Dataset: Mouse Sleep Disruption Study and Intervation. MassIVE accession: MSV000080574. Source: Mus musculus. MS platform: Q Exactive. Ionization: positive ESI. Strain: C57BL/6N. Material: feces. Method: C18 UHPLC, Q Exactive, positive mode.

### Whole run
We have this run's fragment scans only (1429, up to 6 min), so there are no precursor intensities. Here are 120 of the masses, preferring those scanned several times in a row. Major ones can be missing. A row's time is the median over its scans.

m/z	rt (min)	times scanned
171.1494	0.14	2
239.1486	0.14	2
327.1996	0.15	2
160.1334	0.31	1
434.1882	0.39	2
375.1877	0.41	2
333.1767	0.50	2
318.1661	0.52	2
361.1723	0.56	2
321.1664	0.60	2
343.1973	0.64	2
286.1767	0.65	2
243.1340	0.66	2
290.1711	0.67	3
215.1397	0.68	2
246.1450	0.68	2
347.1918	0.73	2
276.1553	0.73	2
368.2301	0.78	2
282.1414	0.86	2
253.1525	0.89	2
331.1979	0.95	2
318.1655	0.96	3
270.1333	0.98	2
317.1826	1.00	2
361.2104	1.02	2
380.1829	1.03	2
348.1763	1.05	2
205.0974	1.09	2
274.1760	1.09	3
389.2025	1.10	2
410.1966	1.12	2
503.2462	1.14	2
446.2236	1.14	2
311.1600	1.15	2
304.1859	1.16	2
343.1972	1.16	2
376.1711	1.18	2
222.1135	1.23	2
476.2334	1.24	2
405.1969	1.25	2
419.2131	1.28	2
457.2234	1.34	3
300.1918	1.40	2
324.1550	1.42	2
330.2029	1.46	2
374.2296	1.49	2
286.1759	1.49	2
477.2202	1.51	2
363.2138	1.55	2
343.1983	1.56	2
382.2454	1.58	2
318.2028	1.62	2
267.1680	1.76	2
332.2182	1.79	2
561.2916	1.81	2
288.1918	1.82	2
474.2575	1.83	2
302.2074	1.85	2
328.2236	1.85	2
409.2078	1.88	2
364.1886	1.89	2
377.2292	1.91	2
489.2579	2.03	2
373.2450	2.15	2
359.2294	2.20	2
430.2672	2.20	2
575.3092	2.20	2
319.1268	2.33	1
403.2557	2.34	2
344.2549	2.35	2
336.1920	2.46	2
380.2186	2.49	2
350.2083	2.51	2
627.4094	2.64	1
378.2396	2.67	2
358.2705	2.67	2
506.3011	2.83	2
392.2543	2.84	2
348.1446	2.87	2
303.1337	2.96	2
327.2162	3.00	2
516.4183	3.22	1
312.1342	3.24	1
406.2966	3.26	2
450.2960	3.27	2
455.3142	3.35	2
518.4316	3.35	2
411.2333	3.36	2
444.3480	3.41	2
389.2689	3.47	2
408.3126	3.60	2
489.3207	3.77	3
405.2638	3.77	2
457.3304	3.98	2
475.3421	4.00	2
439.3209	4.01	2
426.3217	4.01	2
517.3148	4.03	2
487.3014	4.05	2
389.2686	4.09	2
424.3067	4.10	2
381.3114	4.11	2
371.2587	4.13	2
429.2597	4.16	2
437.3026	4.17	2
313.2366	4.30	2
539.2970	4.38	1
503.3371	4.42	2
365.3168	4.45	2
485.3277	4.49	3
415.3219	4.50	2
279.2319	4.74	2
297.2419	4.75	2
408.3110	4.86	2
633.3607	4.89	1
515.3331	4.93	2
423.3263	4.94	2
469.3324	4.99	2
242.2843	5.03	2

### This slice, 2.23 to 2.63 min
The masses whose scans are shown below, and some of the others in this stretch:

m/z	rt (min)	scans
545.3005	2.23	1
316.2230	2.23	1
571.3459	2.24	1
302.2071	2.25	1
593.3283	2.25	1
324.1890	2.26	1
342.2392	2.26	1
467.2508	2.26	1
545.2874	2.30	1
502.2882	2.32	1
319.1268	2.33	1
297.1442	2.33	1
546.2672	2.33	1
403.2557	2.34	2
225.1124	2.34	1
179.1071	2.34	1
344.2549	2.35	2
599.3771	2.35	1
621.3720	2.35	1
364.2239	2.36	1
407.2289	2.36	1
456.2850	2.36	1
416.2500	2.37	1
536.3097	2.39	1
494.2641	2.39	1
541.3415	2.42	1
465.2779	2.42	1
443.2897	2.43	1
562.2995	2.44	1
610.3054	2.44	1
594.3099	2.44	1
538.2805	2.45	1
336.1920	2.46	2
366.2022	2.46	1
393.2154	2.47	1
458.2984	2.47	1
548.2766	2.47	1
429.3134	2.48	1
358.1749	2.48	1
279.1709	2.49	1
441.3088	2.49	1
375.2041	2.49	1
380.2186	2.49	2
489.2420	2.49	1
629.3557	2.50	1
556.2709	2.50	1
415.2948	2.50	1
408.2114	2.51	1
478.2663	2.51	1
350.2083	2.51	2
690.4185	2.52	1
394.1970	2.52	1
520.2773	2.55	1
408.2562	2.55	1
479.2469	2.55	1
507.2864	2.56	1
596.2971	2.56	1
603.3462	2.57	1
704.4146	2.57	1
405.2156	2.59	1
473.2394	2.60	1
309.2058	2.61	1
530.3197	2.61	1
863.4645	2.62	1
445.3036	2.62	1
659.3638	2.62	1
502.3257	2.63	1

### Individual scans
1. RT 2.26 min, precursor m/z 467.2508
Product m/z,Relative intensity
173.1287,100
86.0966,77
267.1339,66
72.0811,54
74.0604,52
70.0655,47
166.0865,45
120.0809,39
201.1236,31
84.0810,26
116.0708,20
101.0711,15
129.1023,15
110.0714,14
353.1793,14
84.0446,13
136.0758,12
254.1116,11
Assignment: Ion C22H35N4O7+, likely [M+H]+ of C22H34N4O7; structure open. Estimated probability 0.93. Likely class: Polypeptides.
Peak assignments:
m/z 267.1339 C13H19N2O4+
m/z 201.1236 C9H17N2O3+
m/z 173.1287 C8H17N2O2+
m/z 166.0865 C9H12NO2+
m/z 136.0758 C8H10NO+
m/z 129.1023 C6H13N2O+
m/z 116.0708 C5H10NO2+
m/z 110.0714 C5H8N3+
m/z 101.0711 C4H9N2O+
m/z 86.0966 C5H12N+
m/z 84.0810 C5H10N+
m/z 84.0446 C4H6NO+
m/z 74.0604 C3H8NO+
m/z 72.0811 C4H10N+
m/z 70.0655 C4H8N+

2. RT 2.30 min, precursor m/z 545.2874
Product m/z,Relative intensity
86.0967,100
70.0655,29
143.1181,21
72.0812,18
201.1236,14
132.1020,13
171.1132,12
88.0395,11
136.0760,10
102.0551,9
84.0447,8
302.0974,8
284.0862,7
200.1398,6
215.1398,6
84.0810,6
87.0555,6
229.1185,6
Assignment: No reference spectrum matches. Formula: undetermined. Small ions: 102.0551 C4H8NO2+, 88.0395 C3H6NO2+, 87.0555 C3H7N2O+, 86.0967 C5H12N+, 84.0810 C5H10N+, 84.0447 C4H6NO+, 72.0812 C4H10N+, 70.0655 C4H8N+. Often a marker: 86.0967 (leucine or isoleucine immonium), 70.0655 (proline immonium); isomers are possible.

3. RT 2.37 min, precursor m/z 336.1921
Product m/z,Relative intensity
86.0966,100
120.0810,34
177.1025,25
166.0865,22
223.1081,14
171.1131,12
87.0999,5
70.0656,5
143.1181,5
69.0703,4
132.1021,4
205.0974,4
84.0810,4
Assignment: Tentatively Ile-Gly-Phe, CCC(C)C(N)C(=O)NCC(=O)NC(Cc1ccccc1)C(=O)O or a related isomer (C17H25N3O4, [M+H]+). Estimated probability 0.61. Likely class: Polypeptides.
Peak assignments:
m/z 223.1081 C11H15N2O3+
m/z 177.1025 C10H13N2O+
m/z 171.1131 C8H15N2O2+
m/z 166.0865 C9H12NO2+
m/z 143.1181 C7H15N2O+
m/z 132.1021 C6H14NO2+
m/z 86.0966 C5H12N+
m/z 70.0656 C4H8N+
m/z 69.0703 C5H9+

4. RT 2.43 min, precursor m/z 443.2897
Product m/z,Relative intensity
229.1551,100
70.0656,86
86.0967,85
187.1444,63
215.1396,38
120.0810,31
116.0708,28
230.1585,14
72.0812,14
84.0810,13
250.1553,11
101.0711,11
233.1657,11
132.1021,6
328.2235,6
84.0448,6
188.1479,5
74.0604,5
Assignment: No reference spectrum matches. Tentative formulas, best first: C26H39N2O4+ 0.35. Small ions: 116.0708 C5H10NO2+, 101.0711 C4H9N2O+, 86.0967 C5H12N+, 84.0810 C5H10N+, 84.0448 C4H6NO+, 74.0604 C3H8NO+, 72.0812 C4H10N+, 70.0656 C4H8N+. Often a marker: 86.0967 (leucine or isoleucine immonium), 70.0656 (proline immonium); isomers are possible.

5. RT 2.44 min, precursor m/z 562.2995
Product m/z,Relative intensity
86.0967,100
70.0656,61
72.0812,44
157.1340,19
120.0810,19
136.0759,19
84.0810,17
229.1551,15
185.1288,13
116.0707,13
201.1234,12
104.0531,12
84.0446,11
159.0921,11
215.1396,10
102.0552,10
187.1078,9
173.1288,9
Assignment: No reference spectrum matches. Formula: undetermined. Small ions: 159.0921 C10H11N2+, 157.1340 C8H17N2O+, 116.0707 C5H10NO2+, 102.0552 C4H8NO2+, 86.0967 C5H12N+, 84.0810 C5H10N+, 84.0446 C4H6NO+, 72.0812 C4H10N+, 70.0656 C4H8N+. Often a marker: 86.0967 (leucine or isoleucine immonium), 84.0810 (lysine or pipecolate immonium), 70.0656 (proline immonium); isomers are possible.

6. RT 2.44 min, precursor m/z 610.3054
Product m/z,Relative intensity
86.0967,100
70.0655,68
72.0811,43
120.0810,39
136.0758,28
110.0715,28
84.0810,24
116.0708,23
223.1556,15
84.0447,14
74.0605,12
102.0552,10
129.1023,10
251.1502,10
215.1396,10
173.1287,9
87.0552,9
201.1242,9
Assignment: Ion C26H45N5NaO10+, likely [M+Na]+ of C26H45N5O10; structure open. Another ion of the same compound would help confirm this. Estimated probability 0.71.
Peak assignments:
m/z 223.1556 C11H19N4O+
m/z 173.1287 C8H17N2O2+
m/z 136.0758 C8H10NO+
m/z 129.1023 C6H13N2O+
m/z 116.0708 C5H10NO2+
m/z 110.0715 C5H8N3+
m/z 102.0552 C4H8NO2+
m/z 87.0552 C3H7N2O+
m/z 86.0967 C5H12N+
m/z 84.0810 C5H10N+
m/z 84.0447 C4H6NO+
m/z 74.0605 C3H8NO+
m/z 72.0811 C4H10N+
m/z 70.0655 C4H8N+

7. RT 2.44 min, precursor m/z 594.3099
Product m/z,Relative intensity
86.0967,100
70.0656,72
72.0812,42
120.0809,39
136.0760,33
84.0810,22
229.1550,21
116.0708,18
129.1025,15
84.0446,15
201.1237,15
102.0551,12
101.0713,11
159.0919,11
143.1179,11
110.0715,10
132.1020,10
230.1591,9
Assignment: Tentative composition C27H48NO13+. This spectrum alone may not be enough to confirm it. Estimated probability 0.55.

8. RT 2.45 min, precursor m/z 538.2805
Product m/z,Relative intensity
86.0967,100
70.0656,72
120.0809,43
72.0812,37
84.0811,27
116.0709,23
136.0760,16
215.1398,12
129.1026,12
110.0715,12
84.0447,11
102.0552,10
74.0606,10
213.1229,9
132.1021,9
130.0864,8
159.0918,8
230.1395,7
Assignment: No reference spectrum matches. Formula: undetermined. Small ions: 159.0918 C10H11N2+, 136.0760 C8H10NO+, 129.1026 C6H13N2O+, 116.0709 C5H10NO2+, 102.0552 C4H8NO2+, 86.0967 C5H12N+, 84.0811 C5H10N+, 84.0447 C4H6NO+, 74.0606 C3H8NO+, 72.0812 C4H10N+, 70.0656 C4H8N+. Often a marker: 136.0760 (tyrosine immonium), 86.0967 (leucine or isoleucine immonium), 84.0811 (lysine or pipecolate immonium); isomers are possible.

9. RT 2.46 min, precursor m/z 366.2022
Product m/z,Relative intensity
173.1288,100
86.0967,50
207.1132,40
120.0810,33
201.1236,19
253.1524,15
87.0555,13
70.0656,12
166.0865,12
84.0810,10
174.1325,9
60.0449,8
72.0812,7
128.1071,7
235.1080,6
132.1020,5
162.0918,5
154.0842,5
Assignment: Tentatively Ser-Leu-Phe, CC(C)CC(NC(=O)C(N)CO)C(=O)NC(Cc1ccccc1)C(=O)O or a related isomer (C18H27N3O5, [M+H]+). Estimated probability 0.52. Likely class: Polypeptides.
Peak assignments:
m/z 235.1080 C12H15N2O3+
m/z 207.1132 C11H15N2O2+
m/z 201.1236 C9H17N2O3+
m/z 173.1288 C8H17N2O2+
m/z 166.0865 C9H12NO2+
m/z 162.0918 C10H12NO+
m/z 132.1020 C6H14NO2+
m/z 128.1071 C7H14NO+
m/z 87.0555 C3H7N2O+
m/z 86.0967 C5H12N+
m/z 84.0810 C5H10N+
m/z 72.0812 C4H10N+
m/z 70.0656 C4H8N+
m/z 60.0449 C2H6NO+
Possible structures for C18H27N3O5 [M+H]+ (probability):
Ser-Leu-Phe, CC(C)CC(NC(=O)C(N)CO)C(=O)NC(Cc1ccccc1)C(=O)O: 26%
Ser-Ile-Phe, CCC(C)C(NC(=O)C(N)CO)C(=O)NC(Cc1ccccc1)C(=O)O: 7%
other: 67%

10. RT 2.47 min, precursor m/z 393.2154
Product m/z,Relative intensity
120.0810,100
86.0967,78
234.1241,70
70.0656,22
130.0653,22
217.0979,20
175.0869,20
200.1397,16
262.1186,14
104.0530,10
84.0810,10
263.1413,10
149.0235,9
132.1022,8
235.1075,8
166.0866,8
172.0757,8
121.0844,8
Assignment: Tentatively Asn-Phe-Leu, CC(C)CC(NC(=O)C(Cc1ccccc1)NC(=O)C(N)CC(N)=O)C(=O)O or a related isomer (C19H28N4O5, [M+H]+). Estimated probability 0.52. Likely class: Polypeptides.
Peak assignments:
m/z 262.1186 C13H16N3O3+
m/z 235.1075 C12H15N2O3+
m/z 234.1241 C12H16N3O2+
m/z 217.0979 C12H13N2O2+
m/z 200.1397 C9H18N3O2+
m/z 175.0869 C10H11N2O+
m/z 172.0757 C11H10NO+
m/z 166.0866 C9H12NO2+
m/z 149.0235 C8H5O3+
m/z 132.1022 C6H14NO2+
m/z 130.0653 C9H8N+
m/z 86.0967 C5H12N+
m/z 84.0810 C5H10N+
m/z 70.0656 C4H8N+
Possible structures for C19H28N4O5 [M+H]+ (probability):
Asn-Phe-Leu, CC(C)CC(NC(=O)C(Cc1ccccc1)NC(=O)C(N)CC(N)=O)C(=O)O: 32%
Asn-Phe-Ile, CCC(C)C(NC(=O)C(Cc1ccccc1)NC(=O)C(N)CC(N)=O)C(=O)O: 9%
other: 59%

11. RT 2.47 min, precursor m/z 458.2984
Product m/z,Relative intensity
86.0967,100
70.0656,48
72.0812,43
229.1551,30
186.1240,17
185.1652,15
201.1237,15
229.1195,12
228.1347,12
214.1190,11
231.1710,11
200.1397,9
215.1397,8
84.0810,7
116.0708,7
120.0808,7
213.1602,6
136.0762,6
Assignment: Ion C21H40N5O6+, likely [M+H]+ of C21H39N5O6; structure open. Estimated probability 0.86.
Peak assignments:
m/z 231.1710 C11H23N2O3+
m/z 229.1551 C11H21N2O3+
m/z 229.1195 C10H17N2O4+
m/z 228.1347 C10H18N3O3+
m/z 215.1397 C10H19N2O3+
m/z 214.1190 C9H16N3O3+
m/z 213.1602 C11H21N2O2+
m/z 201.1237 C9H17N2O3+
m/z 200.1397 C9H18N3O2+
m/z 186.1240 C8H16N3O2+
m/z 185.1652 C10H21N2O+
m/z 136.0762 C8H10NO+
m/z 116.0708 C5H10NO2+
m/z 86.0967 C5H12N+
m/z 84.0810 C5H10N+
m/z 72.0812 C4H10N+
m/z 70.0656 C4H8N+

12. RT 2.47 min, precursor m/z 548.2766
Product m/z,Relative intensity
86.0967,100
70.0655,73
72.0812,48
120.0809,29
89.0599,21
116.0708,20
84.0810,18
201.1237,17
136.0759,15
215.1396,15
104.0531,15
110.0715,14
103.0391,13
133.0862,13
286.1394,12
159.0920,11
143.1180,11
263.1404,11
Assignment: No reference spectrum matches. Formula: undetermined. Small ions: 159.0920 C10H11N2+, 133.0862 C6H13O3+, 116.0708 C5H10NO2+, 103.0391 C4H7O3+, 89.0599 C4H9O2+, 86.0967 C5H12N+, 84.0810 C5H10N+, 72.0812 C4H10N+, 70.0655 C4H8N+. Often a marker: 89.0599 (polyethylene glycol unit), 86.0967 (leucine or isoleucine immonium), 84.0810 (lysine or pipecolate immonium); isomers are possible.

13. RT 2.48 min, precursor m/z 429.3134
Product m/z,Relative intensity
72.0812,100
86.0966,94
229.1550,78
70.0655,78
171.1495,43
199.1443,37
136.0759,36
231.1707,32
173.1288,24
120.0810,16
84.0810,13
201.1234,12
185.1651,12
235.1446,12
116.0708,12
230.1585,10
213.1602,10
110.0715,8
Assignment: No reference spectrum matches. Tentative formulas, best first: C26H41N2O3+ 0.12. Small ions: 116.0708 C5H10NO2+, 86.0966 C5H12N+, 84.0810 C5H10N+, 72.0812 C4H10N+, 70.0655 C4H8N+. Often a marker: 86.0966 (leucine or isoleucine immonium), 70.0655 (proline immonium); isomers are possible.

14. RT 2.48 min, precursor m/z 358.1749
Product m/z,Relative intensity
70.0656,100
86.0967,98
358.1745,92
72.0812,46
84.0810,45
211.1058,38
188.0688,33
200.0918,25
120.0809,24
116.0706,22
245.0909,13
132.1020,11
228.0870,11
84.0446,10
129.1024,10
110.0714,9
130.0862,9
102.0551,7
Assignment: Comes out with scan 3, and together they fit one molecule, C17H25N3O4, as [M+H]+ there and [M+Na]+ here. The ion is then C17H25N3NaO4+.
Peak assignments:
m/z 358.1745 C17H25N3NaO4+ (precursor)
m/z 228.0870 C11H13N2NaO2+•
m/z 211.1058 C8H16N2NaO3+
m/z 200.0918 C9H14NO4+
m/z 188.0688 C9H11NNaO2+
m/z 132.1020 C6H14NO2+
m/z 130.0862 C6H12NO2+
m/z 129.1024 C6H13N2O+
m/z 116.0706 C5H10NO2+
m/z 110.0714 C5H8N3+
m/z 102.0551 C4H8NO2+
m/z 86.0967 C5H12N+
m/z 84.0810 C5H10N+
m/z 84.0446 C4H6NO+
m/z 72.0812 C4H10N+
m/z 70.0656 C4H8N+

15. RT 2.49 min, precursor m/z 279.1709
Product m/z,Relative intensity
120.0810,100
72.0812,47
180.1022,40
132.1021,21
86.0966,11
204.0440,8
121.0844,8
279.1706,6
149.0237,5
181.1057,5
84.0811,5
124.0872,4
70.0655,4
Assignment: Level 3: related to the [M+H]+ ion of Valylphenylalanine, CC(C)C(N)C(=O)NC(Cc1ccccc1)C(=O)O, with +CH2 (+14.0157 Da). Formula C15H22N2O3, [M+H]+. The scaffold is a hypothesis.
Peak assignments:
m/z 279.1706 C15H23N2O3+ (precursor)
m/z 180.1022 C10H14NO2+
m/z 86.0966 C5H12N+
m/z 72.0812 C4H10N+

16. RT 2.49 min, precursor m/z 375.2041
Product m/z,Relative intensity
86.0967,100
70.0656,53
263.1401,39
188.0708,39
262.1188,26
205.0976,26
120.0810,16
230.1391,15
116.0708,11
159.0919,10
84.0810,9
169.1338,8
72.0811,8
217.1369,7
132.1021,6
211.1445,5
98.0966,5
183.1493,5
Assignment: Tentatively CCC(C)C(N)C(=O)NCC(=O)NC(Cc1c[nH]c2ccccc12)C(=O)O or a related isomer (C19H26N4O4, [M+H]+). Estimated probability 0.52.
Peak assignments:
m/z 263.1401 C14H19N2O3+
m/z 262.1188 C13H16N3O3+
m/z 230.1391 C11H20NO4+
m/z 211.1445 C11H19N2O2+
m/z 205.0976 C11H13N2O2+
m/z 188.0708 C11H10NO2+
m/z 183.1493 C10H19N2O+
m/z 169.1338 C9H17N2O+
m/z 159.0919 C10H11N2+
m/z 132.1021 C6H14NO2+
m/z 116.0708 C5H10NO2+
m/z 98.0966 C6H12N+
m/z 86.0967 C5H12N+
m/z 84.0810 C5H10N+
m/z 72.0811 C4H10N+
m/z 70.0656 C4H8N+
Possible structures for C19H26N4O4 [M+H]+ (probability):
CCC(C)C(N)C(=O)NCC(=O)NC(Cc1c[nH]c2ccccc12)C(=O)O: 28%
other: 72%

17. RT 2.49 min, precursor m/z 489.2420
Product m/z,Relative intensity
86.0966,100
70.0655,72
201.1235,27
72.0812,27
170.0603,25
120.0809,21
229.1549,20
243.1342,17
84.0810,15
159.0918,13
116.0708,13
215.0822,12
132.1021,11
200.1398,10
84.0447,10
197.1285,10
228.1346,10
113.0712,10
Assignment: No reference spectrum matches. Tentative formulas, best first: C26H37N2O5S+ 0.19. Small ions: 159.0918 C10H11N2+, 116.0708 C5H10NO2+, 113.0712 C5H9N2O+, 86.0966 C5H12N+, 84.0810 C5H10N+, 84.0447 C4H6NO+, 72.0812 C4H10N+, 70.0655 C4H8N+. Often a marker: 86.0966 (leucine or isoleucine immonium), 84.0810 (lysine or pipecolate immonium), 70.0655 (proline immonium); isomers are possible.

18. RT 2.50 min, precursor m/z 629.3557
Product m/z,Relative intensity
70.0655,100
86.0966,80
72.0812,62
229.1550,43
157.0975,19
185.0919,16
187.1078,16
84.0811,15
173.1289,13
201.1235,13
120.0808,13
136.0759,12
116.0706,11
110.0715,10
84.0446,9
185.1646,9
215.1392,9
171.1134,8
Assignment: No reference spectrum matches. Formula: undetermined. Small ions: 157.0975 C7H13N2O2+, 116.0706 C5H10NO2+, 86.0966 C5H12N+, 84.0811 C5H10N+, 84.0446 C4H6NO+, 72.0812 C4H10N+, 70.0655 C4H8N+. Often a marker: 86.0966 (leucine or isoleucine immonium), 84.0811 (lysine or pipecolate immonium), 70.0655 (proline immonium); isomers are possible.

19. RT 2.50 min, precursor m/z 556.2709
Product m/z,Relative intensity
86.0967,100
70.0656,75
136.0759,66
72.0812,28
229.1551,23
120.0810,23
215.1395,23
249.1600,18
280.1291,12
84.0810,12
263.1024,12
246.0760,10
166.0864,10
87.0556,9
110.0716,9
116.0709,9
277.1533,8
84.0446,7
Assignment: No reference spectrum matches. Tentative formulas, best first: C22H42N3O13+ 0.29. Small ions: 116.0709 C5H10NO2+, 87.0556 C3H7N2O+, 86.0967 C5H12N+, 84.0810 C5H10N+, 84.0446 C4H6NO+, 72.0812 C4H10N+, 70.0656 C4H8N+. Often a marker: 86.0967 (leucine or isoleucine immonium), 70.0656 (proline immonium); isomers are possible.

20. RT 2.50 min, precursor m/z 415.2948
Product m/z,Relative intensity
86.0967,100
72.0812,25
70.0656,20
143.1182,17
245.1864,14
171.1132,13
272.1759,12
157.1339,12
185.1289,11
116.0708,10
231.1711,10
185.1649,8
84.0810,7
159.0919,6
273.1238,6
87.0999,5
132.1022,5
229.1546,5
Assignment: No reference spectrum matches. Tentative formulas, best first: C25H39N2O3+ 0.47. Small ions: 159.0919 C10H11N2+, 157.1339 C8H17N2O+, 116.0708 C5H10NO2+, 86.0967 C5H12N+, 84.0810 C5H10N+, 72.0812 C4H10N+, 70.0656 C4H8N+. Often a marker: 86.0967 (leucine or isoleucine immonium), 70.0656 (proline immonium); isomers are possible.

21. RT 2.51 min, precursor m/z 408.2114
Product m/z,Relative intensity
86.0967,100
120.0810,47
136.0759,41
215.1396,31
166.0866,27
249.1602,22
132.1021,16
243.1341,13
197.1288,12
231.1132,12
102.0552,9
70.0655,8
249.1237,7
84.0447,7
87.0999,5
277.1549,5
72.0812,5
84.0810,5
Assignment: Ion C20H30N3O6+, likely [M+H]+ of C20H29N3O6; structure open. Estimated probability 0.99. Likely class: Polypeptides.
Peak assignments:
m/z 277.1549 C15H21N2O3+
m/z 249.1602 C14H21N2O2+
m/z 249.1237 C13H17N2O3+
m/z 243.1341 C11H19N2O4+
m/z 231.1132 C13H15N2O2+
m/z 215.1396 C10H19N2O3+
m/z 197.1288 C10H17N2O2+
m/z 166.0866 C9H12NO2+
m/z 136.0759 C8H10NO+
m/z 132.1021 C6H14NO2+
m/z 102.0552 C4H8NO2+
m/z 86.0967 C5H12N+
m/z 84.0810 C5H10N+
m/z 84.0447 C4H6NO+
m/z 72.0812 C4H10N+
m/z 70.0655 C4H8N+
Possible structures for C20H29N3O6 [M+H]+ (probability):
Glu-Leu-Phe, CC(C)CC(NC(=O)C(N)CCC(=O)O)C(=O)NC(Cc1ccccc1)C(=O)O: 8%
Glu-Ile-Phe, CCC(C)C(NC(=O)C(N)CCC(=O)O)C(=O)NC(Cc1ccccc1)C(=O)O: 3%
other: 89%

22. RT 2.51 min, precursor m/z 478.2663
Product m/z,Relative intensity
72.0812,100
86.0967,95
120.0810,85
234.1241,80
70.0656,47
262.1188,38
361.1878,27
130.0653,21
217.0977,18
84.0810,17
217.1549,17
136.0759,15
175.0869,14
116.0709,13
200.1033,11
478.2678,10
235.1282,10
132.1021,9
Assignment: Ion C23H36N5O6+, likely [M+H]+ of C23H35N5O6; structure open. Estimated probability 0.89. Likely class: Polypeptides. This scan alone may not settle the call.
Peak assignments:
m/z 478.2678 C23H36N5O6+ (precursor)
m/z 361.1878 C18H25N4O4+
m/z 262.1188 C13H16N3O3+
m/z 234.1241 C12H16N3O2+
m/z 217.1549 C10H21N2O3+
m/z 217.0977 C12H13N2O2+
m/z 200.1033 C8H14N3O3+
m/z 175.0869 C10H11N2O+
m/z 136.0759 C8H10NO+
m/z 132.1021 C6H14NO2+
m/z 130.0653 C9H8N+
m/z 116.0709 C5H10NO2+
m/z 86.0967 C5H12N+
m/z 84.0810 C5H10N+
m/z 72.0812 C4H10N+
m/z 70.0656 C4H8N+
Possible structures for C23H35N5O6 [M+H]+ (probability):
CC(C)C(NC(=O)C(NC(=O)C(Cc1ccccc1)NC(=O)C(N)CC(N)=O)C(C)C)C(=O)O (in silico): 17%
other: 83%

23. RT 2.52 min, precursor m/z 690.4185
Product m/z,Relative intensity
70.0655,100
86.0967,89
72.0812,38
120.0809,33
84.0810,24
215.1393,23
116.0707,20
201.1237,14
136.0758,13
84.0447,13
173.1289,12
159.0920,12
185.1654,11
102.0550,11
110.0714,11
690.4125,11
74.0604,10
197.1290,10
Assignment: Ion C32H57N7NaO8+, likely [M+Na]+ of C32H57N7O8; structure open. Another ion of the same compound would help confirm this. Estimated probability 0.86.
Peak assignments:
m/z 690.4125 C32H57N7NaO8+ (precursor)
m/z 215.1393 C10H19N2O3+
m/z 201.1237 C9H17N2O3+
m/z 197.1290 C10H17N2O2+
m/z 185.1654 C10H21N2O+
m/z 173.1289 C8H17N2O2+
m/z 159.0920 C10H11N2+
m/z 136.0758 C8H10NO+
m/z 116.0707 C5H10NO2+
m/z 110.0714 C5H8N3+
m/z 102.0550 C4H8NO2+
m/z 86.0967 C5H12N+
m/z 84.0810 C5H10N+
m/z 84.0447 C4H6NO+
m/z 74.0604 C3H8NO+
m/z 72.0812 C4H10N+
m/z 70.0655 C4H8N+

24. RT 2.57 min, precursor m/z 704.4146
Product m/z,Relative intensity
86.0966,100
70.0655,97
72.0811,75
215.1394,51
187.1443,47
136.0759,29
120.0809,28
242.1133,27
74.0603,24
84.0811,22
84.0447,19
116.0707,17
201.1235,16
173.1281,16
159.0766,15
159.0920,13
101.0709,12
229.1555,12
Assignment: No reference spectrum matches. Formula: undetermined. Small ions: 159.0920 C10H11N2+, 159.0766 C6H11N2O3+, 116.0707 C5H10NO2+, 101.0709 C4H9N2O+, 86.0966 C5H12N+, 84.0811 C5H10N+, 84.0447 C4H6NO+, 74.0603 C3H8NO+, 72.0811 C4H10N+, 70.0655 C4H8N+. Often a marker: 86.0966 (leucine or isoleucine immonium), 84.0811 (lysine or pipecolate immonium), 84.0447 (glutamate or glutamine fragment); isomers are possible.

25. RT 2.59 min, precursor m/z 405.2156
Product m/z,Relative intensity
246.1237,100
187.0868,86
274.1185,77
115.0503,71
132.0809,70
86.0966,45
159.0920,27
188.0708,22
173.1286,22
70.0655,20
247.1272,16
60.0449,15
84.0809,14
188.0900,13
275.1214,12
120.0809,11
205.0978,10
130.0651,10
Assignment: Tentatively CCC(C)C(NC(=O)C(Cc1c[nH]c2ccccc12)NC(=O)C(N)CO)C(=O)O or a related isomer (C20H28N4O5, [M+H]+). Estimated probability 0.52. Likely class: Carboxylic acids and derivatives.
Peak assignments:
m/z 274.1185 C14H16N3O3+
m/z 246.1237 C13H16N3O2+
m/z 205.0978 C11H13N2O2+
m/z 188.0708 C11H10NO2+
m/z 187.0868 C11H11N2O+
m/z 173.1286 C8H17N2O2+
m/z 159.0920 C10H11N2+
m/z 132.0809 C9H10N+
m/z 130.0651 C9H8N+
m/z 115.0503 C4H7N2O2+
m/z 86.0966 C5H12N+
m/z 84.0809 C5H10N+
m/z 70.0655 C4H8N+
m/z 60.0449 C2H6NO+
Possible structures for C20H28N4O5 [M+H]+ (probability):
CCC(C)C(NC(=O)C(Cc1c[nH]c2ccccc12)NC(=O)C(N)CO)C(=O)O: 14%
CC(C)CC(NC(=O)C(Cc1c[nH]c2ccccc12)NC(=O)C(N)CO)C(=O)O: 10%
other: 76%

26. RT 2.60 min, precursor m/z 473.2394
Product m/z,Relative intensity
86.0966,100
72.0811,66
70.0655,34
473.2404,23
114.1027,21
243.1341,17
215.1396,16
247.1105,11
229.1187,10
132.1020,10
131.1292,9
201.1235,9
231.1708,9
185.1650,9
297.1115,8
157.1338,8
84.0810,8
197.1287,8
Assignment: Ion C24H33N4O6+, likely [M+H]+ of C24H32N4O6; structure open. This scan alone may not settle the call. Estimated probability 0.84.
Peak assignments:
m/z 473.2404 C24H33N4O6+ (precursor)
m/z 297.1115 C18H17O4+
m/z 247.1105 C16H13N3+•
m/z 243.1341 C11H19N2O4+
m/z 231.1708 C11H23N2O3+
m/z 229.1187 C10H17N2O4+
m/z 215.1396 C10H19N2O3+
m/z 201.1235 C9H17N2O3+
m/z 197.1287 C10H17N2O2+
m/z 185.1650 C10H21N2O+
m/z 157.1338 C8H17N2O+
m/z 132.1020 C6H14NO2+
m/z 131.1292 C5H15N4+
m/z 114.1027 C5H12N3+
m/z 86.0966 C5H12N+
m/z 84.0810 C5H10N+
m/z 72.0811 C4H10N+
m/z 70.0655 C4H8N+

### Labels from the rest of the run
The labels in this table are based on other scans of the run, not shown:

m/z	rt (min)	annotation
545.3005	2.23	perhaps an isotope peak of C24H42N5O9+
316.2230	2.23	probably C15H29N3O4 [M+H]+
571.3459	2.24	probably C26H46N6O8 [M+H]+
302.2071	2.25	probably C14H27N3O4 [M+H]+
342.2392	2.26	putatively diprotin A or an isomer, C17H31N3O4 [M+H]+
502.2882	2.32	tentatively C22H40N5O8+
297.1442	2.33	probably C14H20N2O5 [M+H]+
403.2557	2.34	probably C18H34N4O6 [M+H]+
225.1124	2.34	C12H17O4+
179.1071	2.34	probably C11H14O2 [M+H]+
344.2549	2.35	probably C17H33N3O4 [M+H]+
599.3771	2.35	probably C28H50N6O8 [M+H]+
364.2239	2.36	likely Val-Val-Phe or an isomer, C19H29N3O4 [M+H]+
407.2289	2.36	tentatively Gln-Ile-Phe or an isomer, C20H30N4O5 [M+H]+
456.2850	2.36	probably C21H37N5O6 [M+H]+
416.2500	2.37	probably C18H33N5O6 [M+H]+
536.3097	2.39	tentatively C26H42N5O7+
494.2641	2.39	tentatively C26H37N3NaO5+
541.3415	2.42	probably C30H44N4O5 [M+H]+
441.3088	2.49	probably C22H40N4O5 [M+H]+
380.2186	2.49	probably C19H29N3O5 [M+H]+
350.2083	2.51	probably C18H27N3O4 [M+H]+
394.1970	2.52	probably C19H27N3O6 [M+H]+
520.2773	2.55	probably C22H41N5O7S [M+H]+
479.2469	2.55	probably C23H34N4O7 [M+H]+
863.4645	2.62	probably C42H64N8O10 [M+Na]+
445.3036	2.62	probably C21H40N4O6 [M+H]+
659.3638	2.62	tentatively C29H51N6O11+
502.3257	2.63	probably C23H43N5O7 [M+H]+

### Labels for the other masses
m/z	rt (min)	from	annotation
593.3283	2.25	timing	probably [M+Na]+ of the molecule that gives 571.3459 (C26H46N6O8)
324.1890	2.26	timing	probably [M+Na]+ of the molecule that gives 302.2071 (C14H27N3O4)
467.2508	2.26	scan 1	probably C22H34N4O7 [M+H]+
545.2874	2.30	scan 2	not assigned
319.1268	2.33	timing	probably [M+Na]+ of the molecule that gives 297.1442 (C14H20N2O5)
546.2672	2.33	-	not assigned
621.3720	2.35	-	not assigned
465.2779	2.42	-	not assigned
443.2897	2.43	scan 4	not assigned
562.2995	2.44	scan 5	not assigned
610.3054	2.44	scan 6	probably C26H45N5O10 [M+Na]+
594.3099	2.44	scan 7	tentatively C27H48NO13+
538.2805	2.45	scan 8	not assigned
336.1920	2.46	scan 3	tentatively Ile-Gly-Phe or an isomer, C17H25N3O4 [M+H]+
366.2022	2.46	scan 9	tentatively Ser-Leu-Phe or an isomer, C18H27N3O5 [M+H]+
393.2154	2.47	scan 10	tentatively Asn-Phe-Leu or an isomer, C19H28N4O5 [M+H]+
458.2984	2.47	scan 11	probably C21H39N5O6 [M+H]+
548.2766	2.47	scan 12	not assigned
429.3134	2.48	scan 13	not assigned
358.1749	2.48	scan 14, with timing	probably [M+Na]+ of the molecule that gives 336.1920 (tentatively Ile-Gly-Phe or an isomer)
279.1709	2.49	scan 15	probably C15H22N2O3 [M+H]+
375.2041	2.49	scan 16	tentatively CCC(C)C(N)C(=O)NCC(=O)NC(Cc1c[nH]c2ccccc12)C(=O)O or an isomer, C19H26N4O4 [M+H]+
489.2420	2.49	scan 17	not assigned
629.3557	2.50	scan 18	not assigned
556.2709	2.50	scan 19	not assigned
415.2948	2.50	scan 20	not assigned
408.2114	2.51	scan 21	probably C20H29N3O6 [M+H]+
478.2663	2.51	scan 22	probably C23H35N5O6 [M+H]+
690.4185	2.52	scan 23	probably C32H57N7O8 [M+Na]+
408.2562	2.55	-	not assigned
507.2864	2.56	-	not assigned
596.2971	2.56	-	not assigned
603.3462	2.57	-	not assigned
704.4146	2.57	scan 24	not assigned
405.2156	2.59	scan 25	tentatively CCC(C)C(NC(=O)C(Cc1c[nH]c2ccccc12)NC(=O)C(N)CO)C(=O)O or an isomer, C20H28N4O5 [M+H]+
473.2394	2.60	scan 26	probably C24H32N4O6 [M+H]+
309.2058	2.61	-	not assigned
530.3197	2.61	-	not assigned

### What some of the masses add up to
- At 2.24 min, 2 masses probably come from one molecule, C26H46N6O8: 571.3459 [M+H]+ and 593.3283 [M+Na]+.
- At 2.25 min, 2 masses probably come from one molecule, C14H27N3O4: 302.2071 [M+H]+ and 324.1890 [M+Na]+.
- At 2.33 min, 2 masses probably come from one molecule, C14H20N2O5: 297.1442 [M+H]+ and 319.1268 [M+Na]+.
- At 2.46 min, 2 masses probably come from one molecule, tentatively Ile-Gly-Phe or an isomer (C17H25N3O4): 336.1920 [M+H]+ and 358.1749 [M+Na]+.